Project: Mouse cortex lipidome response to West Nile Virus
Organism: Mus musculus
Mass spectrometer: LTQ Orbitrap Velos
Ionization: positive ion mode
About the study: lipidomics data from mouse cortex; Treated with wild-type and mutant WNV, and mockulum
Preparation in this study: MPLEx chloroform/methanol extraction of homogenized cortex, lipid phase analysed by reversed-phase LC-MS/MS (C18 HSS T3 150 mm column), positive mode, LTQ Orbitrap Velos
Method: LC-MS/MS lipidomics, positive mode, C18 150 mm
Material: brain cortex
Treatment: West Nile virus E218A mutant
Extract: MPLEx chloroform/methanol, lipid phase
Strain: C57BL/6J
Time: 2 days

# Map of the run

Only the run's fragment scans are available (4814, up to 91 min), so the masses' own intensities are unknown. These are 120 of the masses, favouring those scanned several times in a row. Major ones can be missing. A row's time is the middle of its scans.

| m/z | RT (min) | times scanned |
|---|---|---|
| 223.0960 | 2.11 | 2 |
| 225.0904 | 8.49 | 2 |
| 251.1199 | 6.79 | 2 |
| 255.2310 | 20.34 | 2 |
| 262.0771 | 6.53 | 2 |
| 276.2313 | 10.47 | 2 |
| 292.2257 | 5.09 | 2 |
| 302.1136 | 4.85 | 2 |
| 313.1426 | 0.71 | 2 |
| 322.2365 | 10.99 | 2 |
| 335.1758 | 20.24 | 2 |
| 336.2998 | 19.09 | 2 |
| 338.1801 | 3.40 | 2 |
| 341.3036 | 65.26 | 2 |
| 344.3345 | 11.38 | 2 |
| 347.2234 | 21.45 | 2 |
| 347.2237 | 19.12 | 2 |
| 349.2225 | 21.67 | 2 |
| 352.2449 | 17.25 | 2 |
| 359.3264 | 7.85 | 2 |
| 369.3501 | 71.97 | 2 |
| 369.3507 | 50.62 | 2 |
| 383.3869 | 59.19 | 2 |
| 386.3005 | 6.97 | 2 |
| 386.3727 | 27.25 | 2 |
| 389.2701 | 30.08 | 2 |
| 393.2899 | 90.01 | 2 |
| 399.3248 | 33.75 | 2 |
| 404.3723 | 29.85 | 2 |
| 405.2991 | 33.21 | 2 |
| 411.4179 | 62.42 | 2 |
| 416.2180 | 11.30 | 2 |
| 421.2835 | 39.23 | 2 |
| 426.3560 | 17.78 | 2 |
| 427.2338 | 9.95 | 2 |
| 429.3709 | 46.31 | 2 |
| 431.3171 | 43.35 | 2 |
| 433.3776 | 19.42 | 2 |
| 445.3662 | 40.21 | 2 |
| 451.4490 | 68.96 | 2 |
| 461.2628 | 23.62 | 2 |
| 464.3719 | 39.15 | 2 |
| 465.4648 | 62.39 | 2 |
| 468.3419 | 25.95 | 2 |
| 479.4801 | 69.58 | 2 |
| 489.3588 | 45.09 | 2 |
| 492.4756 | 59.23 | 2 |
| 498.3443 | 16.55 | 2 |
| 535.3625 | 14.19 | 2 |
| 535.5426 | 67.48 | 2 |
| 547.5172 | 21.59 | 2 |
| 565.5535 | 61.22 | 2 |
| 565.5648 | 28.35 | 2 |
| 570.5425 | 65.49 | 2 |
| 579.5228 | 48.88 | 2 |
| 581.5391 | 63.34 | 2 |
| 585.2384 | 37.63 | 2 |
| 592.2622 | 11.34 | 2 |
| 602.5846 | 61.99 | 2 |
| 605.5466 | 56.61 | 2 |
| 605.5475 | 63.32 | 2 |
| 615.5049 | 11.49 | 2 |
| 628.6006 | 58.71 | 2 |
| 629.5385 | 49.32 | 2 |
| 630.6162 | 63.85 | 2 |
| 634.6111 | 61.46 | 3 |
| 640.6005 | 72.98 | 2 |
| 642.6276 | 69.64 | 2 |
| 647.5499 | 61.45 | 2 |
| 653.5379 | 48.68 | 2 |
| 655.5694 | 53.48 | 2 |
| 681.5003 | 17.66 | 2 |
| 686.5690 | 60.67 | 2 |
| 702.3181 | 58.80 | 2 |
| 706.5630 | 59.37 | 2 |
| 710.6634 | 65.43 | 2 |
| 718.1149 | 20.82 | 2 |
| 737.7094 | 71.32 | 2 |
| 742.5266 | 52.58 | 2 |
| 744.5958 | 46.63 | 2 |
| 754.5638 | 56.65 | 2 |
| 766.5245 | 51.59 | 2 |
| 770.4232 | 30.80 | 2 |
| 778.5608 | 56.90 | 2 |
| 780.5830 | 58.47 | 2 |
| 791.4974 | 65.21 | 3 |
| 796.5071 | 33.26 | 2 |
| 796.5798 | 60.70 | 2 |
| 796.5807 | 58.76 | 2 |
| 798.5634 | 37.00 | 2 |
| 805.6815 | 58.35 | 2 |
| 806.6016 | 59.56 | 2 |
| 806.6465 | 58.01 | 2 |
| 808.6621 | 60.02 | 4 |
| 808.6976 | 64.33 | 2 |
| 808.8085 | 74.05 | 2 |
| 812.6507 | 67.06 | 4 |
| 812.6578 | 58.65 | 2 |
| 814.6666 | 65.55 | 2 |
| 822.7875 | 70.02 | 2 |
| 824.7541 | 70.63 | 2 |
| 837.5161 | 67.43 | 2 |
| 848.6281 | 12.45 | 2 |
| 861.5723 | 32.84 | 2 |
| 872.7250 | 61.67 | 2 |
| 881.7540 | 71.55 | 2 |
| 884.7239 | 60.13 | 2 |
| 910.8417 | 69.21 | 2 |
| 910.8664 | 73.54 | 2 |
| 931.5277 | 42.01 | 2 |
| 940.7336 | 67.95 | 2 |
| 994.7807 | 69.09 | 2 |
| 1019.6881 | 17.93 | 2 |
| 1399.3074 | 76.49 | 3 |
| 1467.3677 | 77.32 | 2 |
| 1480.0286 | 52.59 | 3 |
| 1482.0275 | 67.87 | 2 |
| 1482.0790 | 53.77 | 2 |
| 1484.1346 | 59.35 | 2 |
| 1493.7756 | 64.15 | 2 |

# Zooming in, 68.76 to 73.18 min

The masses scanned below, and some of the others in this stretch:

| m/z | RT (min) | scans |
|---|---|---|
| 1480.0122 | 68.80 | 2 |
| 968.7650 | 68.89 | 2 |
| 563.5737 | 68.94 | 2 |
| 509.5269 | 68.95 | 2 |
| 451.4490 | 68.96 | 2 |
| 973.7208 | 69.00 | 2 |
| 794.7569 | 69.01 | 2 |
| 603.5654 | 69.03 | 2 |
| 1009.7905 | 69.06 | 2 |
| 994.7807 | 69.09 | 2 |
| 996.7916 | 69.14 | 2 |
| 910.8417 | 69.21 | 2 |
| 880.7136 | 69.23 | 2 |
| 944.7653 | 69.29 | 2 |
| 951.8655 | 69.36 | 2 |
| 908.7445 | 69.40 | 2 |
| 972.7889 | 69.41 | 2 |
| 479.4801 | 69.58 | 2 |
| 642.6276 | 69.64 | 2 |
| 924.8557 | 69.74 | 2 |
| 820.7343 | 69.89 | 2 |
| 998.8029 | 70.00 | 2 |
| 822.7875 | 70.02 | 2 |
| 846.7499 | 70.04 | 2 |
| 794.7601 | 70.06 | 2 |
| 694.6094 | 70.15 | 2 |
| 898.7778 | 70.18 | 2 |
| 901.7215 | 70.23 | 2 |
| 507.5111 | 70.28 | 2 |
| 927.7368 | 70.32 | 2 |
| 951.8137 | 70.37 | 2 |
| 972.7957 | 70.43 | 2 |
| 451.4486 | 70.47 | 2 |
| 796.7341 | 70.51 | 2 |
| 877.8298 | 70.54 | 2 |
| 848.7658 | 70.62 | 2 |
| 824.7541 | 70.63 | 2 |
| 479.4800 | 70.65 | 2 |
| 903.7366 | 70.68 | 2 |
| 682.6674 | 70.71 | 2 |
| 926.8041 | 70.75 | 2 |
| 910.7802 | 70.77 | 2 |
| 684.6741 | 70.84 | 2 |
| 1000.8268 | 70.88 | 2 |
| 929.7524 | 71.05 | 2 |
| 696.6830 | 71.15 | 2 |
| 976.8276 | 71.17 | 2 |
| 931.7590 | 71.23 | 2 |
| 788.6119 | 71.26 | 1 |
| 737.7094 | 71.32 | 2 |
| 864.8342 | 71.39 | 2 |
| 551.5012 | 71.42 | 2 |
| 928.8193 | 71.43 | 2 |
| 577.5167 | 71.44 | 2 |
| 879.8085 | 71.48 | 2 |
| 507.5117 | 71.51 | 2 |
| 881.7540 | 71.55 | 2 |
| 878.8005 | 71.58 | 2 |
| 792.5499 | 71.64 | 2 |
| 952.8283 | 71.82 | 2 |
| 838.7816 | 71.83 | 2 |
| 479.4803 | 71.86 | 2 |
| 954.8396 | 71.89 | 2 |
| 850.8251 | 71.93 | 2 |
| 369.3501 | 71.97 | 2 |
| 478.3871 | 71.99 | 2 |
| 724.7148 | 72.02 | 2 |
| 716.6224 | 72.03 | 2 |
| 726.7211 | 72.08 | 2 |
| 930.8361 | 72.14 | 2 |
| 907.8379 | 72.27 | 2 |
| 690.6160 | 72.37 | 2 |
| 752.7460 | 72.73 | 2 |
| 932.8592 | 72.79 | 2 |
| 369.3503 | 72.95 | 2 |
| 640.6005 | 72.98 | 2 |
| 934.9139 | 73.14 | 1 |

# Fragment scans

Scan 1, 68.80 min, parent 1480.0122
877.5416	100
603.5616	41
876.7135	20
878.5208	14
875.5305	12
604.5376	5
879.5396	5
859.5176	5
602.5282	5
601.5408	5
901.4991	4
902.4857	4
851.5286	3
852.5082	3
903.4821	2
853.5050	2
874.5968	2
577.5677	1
Best ion formula, uncertain: C81H150NaO17P2+. This scan alone may not settle the call. Some main peaks are unassigned, so the spectrum may be mixed.

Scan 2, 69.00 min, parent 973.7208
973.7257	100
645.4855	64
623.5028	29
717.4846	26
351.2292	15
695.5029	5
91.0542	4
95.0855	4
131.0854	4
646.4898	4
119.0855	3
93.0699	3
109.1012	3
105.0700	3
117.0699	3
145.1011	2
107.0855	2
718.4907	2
Best ion formula, uncertain: C63H98NaO6+.
Peak formulas, by exact mass:
  973.7257: C63H98NaO6+ (precursor)
  717.4846: C47H66NaO4+
  351.2292: C22H32NaO2+
  131.0854: C10H11+
  119.0855: C9H11+
  117.0699: C9H9+
  109.1012: C8H13+
  105.0700: C8H9+
  95.0855: C7H11+
  93.0699: C7H9+
  91.0542: C7H7+

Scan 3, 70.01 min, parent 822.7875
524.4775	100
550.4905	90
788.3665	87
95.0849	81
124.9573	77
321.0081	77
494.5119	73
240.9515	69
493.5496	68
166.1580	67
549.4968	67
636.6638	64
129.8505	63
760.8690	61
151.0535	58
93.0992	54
Best ion formula, uncertain: C52H104NO5+.

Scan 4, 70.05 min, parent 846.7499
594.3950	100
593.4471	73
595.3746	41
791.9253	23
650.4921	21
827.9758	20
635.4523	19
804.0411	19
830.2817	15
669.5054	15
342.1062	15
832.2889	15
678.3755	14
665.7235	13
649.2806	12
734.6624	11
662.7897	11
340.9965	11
Best ion formula, uncertain: C53H100NO6+.

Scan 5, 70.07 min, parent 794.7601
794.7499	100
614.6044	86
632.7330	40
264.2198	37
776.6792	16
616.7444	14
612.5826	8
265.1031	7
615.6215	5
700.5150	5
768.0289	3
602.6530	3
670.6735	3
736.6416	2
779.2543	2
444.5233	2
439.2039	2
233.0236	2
Best ion formula, uncertain: C50H100NO5+. This scan alone may not settle the call.

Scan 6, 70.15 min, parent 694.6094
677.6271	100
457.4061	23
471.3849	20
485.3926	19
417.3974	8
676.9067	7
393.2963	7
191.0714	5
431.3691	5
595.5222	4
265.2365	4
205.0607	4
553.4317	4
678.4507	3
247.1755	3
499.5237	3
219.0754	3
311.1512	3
Ion formula C46H80NO3+; adduct and structure open. This scan alone may not settle the call. Some main peaks are unassigned, so the spectrum may be mixed.

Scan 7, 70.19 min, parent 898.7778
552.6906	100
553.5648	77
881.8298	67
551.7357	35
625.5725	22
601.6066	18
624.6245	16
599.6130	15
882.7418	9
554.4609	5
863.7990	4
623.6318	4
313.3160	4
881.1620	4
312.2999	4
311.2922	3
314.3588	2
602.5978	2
Best ion formula, uncertain: C57H104NO6+. This scan alone may not settle the call.

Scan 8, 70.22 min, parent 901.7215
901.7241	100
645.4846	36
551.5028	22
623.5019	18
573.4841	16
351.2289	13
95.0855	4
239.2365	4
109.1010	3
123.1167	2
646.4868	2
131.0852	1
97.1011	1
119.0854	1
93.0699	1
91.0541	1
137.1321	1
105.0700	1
Best ion formula, uncertain: C57H98NaO6+.
Peak formulas, by exact mass:
  901.7241: C57H98NaO6+ (precursor)
  645.4846: C41H66NaO4+
  351.2289: C22H32NaO2+
  239.2365: C16H31O+
  123.1167: C9H15+
  109.1010: C8H13+
  95.0855: C7H11+

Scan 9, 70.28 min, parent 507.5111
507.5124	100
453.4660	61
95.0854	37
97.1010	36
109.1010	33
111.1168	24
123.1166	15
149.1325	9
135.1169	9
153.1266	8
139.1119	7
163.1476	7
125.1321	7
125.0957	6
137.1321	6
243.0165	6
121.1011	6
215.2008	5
Best ion formula, uncertain: C34H67O2+.
Peak formulas, by exact mass:
  507.5124: C34H67O2+ (precursor)
  453.4660: C30H61O2+ (C4H6 lost)
  215.2008: C13H27O2+
  163.1476: C12H19+
  153.1266: C10H17O+
  149.1325: C11H17+
  139.1119: C9H15O+
  137.1321: C10H17+
  135.1169: C10H15+
  125.1321: C9H17+
  125.0957: C8H13O+
  123.1166: C9H15+
  121.1011: C9H13+
  111.1168: C8H15+
  109.1010: C8H13+
  97.1010: C7H13+
  95.0854: C7H11+

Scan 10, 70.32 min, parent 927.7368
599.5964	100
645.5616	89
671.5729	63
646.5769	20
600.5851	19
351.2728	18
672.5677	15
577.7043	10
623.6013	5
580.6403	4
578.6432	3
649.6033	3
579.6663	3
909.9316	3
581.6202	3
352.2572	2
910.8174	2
Best ion formula, uncertain: C59H100NaO6+.
Peak formulas, by exact mass:
  645.5616: C45H73O2+
  600.5851: C41H76O2+•
  599.5964: C38H79O4+
  351.2728: C18H39O6+

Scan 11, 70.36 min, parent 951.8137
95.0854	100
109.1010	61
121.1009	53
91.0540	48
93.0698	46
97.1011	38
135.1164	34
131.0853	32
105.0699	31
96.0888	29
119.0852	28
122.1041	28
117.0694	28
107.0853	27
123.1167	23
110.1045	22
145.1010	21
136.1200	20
Best ion formula, uncertain: C65H107O4+.
Peak formulas, by exact mass:
  145.1010: C11H13+
  135.1164: C10H15+
  131.0853: C10H11+
  123.1167: C9H15+
  121.1009: C9H13+
  119.0852: C9H11+
  117.0694: C9H9+
  109.1010: C8H13+
  107.0853: C8H11+
  105.0699: C8H9+
  97.1011: C7H13+
  95.0854: C7H11+
  93.0698: C7H9+
  91.0540: C7H7+

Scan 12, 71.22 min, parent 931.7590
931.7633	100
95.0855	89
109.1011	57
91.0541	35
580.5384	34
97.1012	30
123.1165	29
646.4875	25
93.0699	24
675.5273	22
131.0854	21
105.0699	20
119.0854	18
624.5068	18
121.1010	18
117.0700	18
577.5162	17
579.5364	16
Best ion formula, uncertain: C59H102NaO6+.

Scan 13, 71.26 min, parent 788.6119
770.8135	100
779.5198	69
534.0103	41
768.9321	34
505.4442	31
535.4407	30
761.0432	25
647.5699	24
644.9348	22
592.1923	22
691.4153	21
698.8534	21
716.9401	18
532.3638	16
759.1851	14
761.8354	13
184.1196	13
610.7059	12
Ion formula C44H87NO8P+; adduct and structure open. This scan alone may not settle the call.

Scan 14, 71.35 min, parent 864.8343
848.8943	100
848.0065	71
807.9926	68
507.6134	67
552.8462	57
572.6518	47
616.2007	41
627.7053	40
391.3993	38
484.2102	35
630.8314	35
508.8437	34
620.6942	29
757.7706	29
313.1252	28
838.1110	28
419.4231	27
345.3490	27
Best ion formula, uncertain: C55H110NO5+. This scan alone may not settle the call.

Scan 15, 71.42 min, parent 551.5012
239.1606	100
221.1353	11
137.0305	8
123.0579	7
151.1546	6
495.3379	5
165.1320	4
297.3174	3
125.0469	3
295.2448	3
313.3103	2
Ion formula C35H67O4+; adduct and structure open. This scan alone may not settle the call.

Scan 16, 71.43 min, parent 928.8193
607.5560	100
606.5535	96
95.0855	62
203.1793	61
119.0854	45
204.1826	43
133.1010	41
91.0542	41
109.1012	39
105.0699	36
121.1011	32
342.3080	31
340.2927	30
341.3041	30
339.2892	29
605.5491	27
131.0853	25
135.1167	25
Best ion formula, uncertain: C59H108NO6+. What was isolated is the M+2 isotope of that ion.

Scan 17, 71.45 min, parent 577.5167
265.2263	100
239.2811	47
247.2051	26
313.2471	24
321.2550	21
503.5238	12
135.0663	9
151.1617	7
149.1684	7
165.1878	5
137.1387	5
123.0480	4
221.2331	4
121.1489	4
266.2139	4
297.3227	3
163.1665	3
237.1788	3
Ion formula C37H69O4+; adduct and structure open. This scan alone may not settle the call.

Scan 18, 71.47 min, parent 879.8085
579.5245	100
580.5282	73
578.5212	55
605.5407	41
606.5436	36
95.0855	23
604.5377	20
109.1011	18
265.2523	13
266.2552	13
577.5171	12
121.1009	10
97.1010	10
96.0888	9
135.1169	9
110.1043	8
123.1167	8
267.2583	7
Best ion formula, uncertain: C54H107N2O6+. This scan alone may not settle the call.
Peak formulas, by exact mass:
  606.5436: C38H72NO4+
  580.5282: C36H70NO4+
  265.2523: C18H33O+
  135.1169: C10H15+
  123.1167: C9H15+
  121.1009: C9H13+
  109.1011: C8H13+
  97.1010: C7H13+
  95.0855: C7H11+

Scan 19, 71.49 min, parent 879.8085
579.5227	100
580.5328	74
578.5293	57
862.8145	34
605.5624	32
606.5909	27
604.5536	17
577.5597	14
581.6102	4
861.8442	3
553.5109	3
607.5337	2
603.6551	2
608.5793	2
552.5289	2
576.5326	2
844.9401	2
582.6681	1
Best ion formula, uncertain: C54H107N2O6+. This scan alone may not settle the call.
Peak formulas, by exact mass:
  605.5624: C38H73N2O3+

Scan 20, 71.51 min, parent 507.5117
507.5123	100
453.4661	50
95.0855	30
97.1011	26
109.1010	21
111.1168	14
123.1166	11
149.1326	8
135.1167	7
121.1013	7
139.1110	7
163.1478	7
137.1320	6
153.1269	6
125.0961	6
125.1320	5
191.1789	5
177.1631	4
Best ion formula, uncertain: C34H67O2+.
Peak formulas, by exact mass:
  507.5123: C34H67O2+ (precursor)
  453.4661: C30H61O2+ (C4H6 lost)
  191.1789: C14H23+
  177.1631: C13H21+
  163.1478: C12H19+
  153.1269: C10H17O+
  149.1326: C11H17+
  139.1110: C9H15O+
  137.1320: C10H17+
  135.1167: C10H15+
  125.1320: C9H17+
  125.0961: C8H13O+
  123.1166: C9H15+
  121.1013: C9H13+
  111.1168: C8H15+
  109.1010: C8H13+
  97.1011: C7H13+
  95.0855: C7H11+

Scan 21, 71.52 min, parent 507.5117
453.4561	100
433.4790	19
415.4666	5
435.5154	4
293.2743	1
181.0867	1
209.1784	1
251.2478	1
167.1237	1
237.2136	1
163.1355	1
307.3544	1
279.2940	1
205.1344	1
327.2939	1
Best ion formula, uncertain: C34H67O2+. This scan alone may not settle the call. Some main peaks are unassigned, so the spectrum may be mixed.

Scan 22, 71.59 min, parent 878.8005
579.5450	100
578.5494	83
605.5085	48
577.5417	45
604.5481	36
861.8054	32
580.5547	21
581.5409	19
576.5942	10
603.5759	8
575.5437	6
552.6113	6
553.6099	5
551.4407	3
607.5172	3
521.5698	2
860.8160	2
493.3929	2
Best ion formula, uncertain: C55H106NO6+. What was isolated is the M+2 isotope of that ion.

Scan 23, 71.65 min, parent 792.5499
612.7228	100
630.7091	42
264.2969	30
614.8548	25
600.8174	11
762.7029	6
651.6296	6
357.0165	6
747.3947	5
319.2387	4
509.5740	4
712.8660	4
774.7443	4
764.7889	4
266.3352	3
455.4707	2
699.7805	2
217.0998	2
Ion formula C45H79NO8P+; adduct and structure open. This scan alone may not settle the call. Some main peaks are unassigned, so the spectrum may be mixed.

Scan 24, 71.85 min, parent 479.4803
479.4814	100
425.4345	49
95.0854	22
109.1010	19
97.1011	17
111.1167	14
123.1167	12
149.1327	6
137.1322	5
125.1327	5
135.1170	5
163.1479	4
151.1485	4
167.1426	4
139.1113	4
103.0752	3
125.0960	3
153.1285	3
Best ion formula, uncertain: C32H63O2+.
Peak formulas, by exact mass:
  479.4814: C32H63O2+ (precursor)
  425.4345: C28H57O2+ (C4H6 lost)
  167.1426: C11H19O+
  163.1479: C12H19+
  151.1485: C11H19+
  149.1327: C11H17+
  139.1113: C9H15O+
  137.1322: C10H17+
  135.1170: C10H15+
  125.1327: C9H17+
  125.0960: C8H13O+
  123.1167: C9H15+
  111.1167: C8H15+
  109.1010: C8H13+
  103.0752: C5H11O2+
  97.1011: C7H13+
  95.0854: C7H11+

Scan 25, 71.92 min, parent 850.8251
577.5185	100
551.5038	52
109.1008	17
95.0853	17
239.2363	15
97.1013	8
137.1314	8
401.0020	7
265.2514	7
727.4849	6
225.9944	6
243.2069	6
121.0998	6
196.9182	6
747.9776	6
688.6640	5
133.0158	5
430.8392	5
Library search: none. No confident formula. By mass alone: 109.1008 C8H13+, 97.1013 C7H13+, 95.0853 C7H11+.

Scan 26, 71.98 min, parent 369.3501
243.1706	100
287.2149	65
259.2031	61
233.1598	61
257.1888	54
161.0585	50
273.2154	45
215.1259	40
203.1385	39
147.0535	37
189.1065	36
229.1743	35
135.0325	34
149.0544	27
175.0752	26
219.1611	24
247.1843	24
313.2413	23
Ion formula C27H45+; adduct and structure open. This scan alone may not settle the call. Some main peaks are unassigned, so the spectrum may be mixed.

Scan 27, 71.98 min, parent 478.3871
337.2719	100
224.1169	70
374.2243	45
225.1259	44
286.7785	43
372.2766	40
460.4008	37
Tentatively Orlistat, CCCCCCCCCCCC(CC1OC(=O)C1CCCCCC)OC(=O)C(CC(C)C)NC=O or a related isomer (C29H53NO5, [M+H-H2O]+).

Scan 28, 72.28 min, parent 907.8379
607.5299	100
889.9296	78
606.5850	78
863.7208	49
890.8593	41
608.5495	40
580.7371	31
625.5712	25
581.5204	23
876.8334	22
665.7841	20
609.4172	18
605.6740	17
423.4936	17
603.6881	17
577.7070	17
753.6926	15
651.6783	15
Best ion formula, uncertain: C56H111N2O6+. This ion alone may not settle the call.

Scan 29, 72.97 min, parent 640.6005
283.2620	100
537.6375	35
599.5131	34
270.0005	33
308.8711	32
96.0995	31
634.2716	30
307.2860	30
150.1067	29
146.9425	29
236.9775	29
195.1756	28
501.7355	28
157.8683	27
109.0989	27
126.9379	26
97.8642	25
Best ion formula, uncertain: C43H78NO2+.

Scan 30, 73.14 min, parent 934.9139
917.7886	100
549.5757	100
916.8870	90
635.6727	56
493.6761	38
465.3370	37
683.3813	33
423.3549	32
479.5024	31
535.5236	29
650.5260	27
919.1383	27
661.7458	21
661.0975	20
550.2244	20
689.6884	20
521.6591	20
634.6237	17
Best ion formula, uncertain: C60H120NO5+. This scan alone may not settle the call.

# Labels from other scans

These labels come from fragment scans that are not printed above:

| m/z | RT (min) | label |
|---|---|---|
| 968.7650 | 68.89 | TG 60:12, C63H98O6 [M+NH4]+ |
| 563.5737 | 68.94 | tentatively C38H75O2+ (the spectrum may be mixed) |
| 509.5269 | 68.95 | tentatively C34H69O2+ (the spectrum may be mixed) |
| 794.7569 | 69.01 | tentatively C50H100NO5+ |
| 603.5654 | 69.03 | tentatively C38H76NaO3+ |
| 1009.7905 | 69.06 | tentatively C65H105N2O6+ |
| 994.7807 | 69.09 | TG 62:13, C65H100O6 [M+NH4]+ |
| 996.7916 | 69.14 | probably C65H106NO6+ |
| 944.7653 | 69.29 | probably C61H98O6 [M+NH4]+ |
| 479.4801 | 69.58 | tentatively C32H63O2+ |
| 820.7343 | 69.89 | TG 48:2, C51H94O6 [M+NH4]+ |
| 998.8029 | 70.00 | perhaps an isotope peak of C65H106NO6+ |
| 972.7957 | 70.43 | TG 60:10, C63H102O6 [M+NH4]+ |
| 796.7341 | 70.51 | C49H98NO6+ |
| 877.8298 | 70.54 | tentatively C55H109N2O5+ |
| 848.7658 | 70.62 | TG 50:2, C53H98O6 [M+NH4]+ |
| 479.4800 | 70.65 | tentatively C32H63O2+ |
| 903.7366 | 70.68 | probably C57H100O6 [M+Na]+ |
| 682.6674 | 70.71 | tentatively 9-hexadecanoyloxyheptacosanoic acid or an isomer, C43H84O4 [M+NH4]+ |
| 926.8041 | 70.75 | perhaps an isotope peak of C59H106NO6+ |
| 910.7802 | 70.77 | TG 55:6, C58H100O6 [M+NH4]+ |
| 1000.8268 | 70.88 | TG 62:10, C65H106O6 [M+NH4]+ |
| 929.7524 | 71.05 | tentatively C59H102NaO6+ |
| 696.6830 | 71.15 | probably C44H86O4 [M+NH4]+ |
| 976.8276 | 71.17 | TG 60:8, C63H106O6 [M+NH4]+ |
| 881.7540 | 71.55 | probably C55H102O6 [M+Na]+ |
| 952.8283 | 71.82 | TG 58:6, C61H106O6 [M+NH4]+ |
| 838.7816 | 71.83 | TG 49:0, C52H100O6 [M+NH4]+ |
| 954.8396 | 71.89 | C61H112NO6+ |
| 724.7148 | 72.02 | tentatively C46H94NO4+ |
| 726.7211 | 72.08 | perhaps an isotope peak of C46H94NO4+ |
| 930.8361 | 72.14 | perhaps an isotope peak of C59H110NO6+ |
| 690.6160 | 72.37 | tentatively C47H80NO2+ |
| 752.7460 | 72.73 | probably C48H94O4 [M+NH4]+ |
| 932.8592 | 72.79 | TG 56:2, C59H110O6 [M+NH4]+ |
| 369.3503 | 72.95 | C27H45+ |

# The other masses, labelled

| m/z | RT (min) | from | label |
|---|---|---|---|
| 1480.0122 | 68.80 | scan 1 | tentatively C81H150NaO17P2+ (the spectrum may be mixed) |
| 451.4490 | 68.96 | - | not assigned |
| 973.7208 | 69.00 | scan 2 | tentatively C63H98NaO6+ |
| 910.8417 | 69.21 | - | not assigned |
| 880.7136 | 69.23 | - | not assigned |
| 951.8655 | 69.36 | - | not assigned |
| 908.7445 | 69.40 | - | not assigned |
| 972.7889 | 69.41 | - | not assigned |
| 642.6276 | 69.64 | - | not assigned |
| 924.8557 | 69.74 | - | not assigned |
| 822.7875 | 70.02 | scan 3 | tentatively C52H104NO5+ |
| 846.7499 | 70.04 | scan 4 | tentatively C53H100NO6+ |
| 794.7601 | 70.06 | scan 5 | tentatively C50H100NO5+ |
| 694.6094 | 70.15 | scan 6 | probably C46H80NO3+ (the spectrum may be mixed) |
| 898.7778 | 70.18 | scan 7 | tentatively C57H104NO6+ |
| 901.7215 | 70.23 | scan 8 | tentatively C57H98NaO6+ |
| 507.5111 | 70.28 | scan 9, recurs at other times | tentatively C34H67O2+ (perhaps background, or a peak's tail) |
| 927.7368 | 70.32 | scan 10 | tentatively C59H100NaO6+ |
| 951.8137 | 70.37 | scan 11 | tentatively C65H107O4+ |
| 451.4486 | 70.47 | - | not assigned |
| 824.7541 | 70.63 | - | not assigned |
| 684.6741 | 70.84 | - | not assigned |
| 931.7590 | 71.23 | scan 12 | perhaps an isotope peak of C59H102NaO6+ |
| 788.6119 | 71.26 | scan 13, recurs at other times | probably C44H87NO8P+ (perhaps background, or a peak's tail) |
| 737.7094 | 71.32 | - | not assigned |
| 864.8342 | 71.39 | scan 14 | tentatively C55H110NO5+ |
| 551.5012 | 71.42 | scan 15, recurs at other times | probably C35H67O4+ (perhaps background, or a peak's tail) |
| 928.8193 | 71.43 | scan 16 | perhaps an isotope peak of C59H108NO6+ |
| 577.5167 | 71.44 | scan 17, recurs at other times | probably C37H69O4+ (perhaps background, or a peak's tail) |
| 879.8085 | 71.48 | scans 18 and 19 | tentatively C54H107N2O6+ |
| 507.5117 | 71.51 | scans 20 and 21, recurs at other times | tentatively C34H67O2+ (perhaps background, or a peak's tail) |
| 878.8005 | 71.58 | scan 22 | perhaps an isotope peak of C55H106NO6+ |
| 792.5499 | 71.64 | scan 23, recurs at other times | probably C45H79NO8P+ (the spectrum may be mixed) (perhaps background, or a peak's tail) |
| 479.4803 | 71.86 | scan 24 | tentatively C32H63O2+ |
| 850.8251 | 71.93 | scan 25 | not assigned |
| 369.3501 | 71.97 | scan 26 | probably C27H45+ (the spectrum may be mixed) |
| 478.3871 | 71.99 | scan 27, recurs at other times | tentatively Orlistat or an isomer, C29H53NO5 [M+H-H2O]+ (perhaps background, or a peak's tail) |
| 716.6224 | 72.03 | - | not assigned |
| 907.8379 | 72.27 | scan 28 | tentatively C56H111N2O6+ |
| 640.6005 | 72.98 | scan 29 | tentatively C43H78NO2+ |
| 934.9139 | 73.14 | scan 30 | tentatively C60H120NO5+ |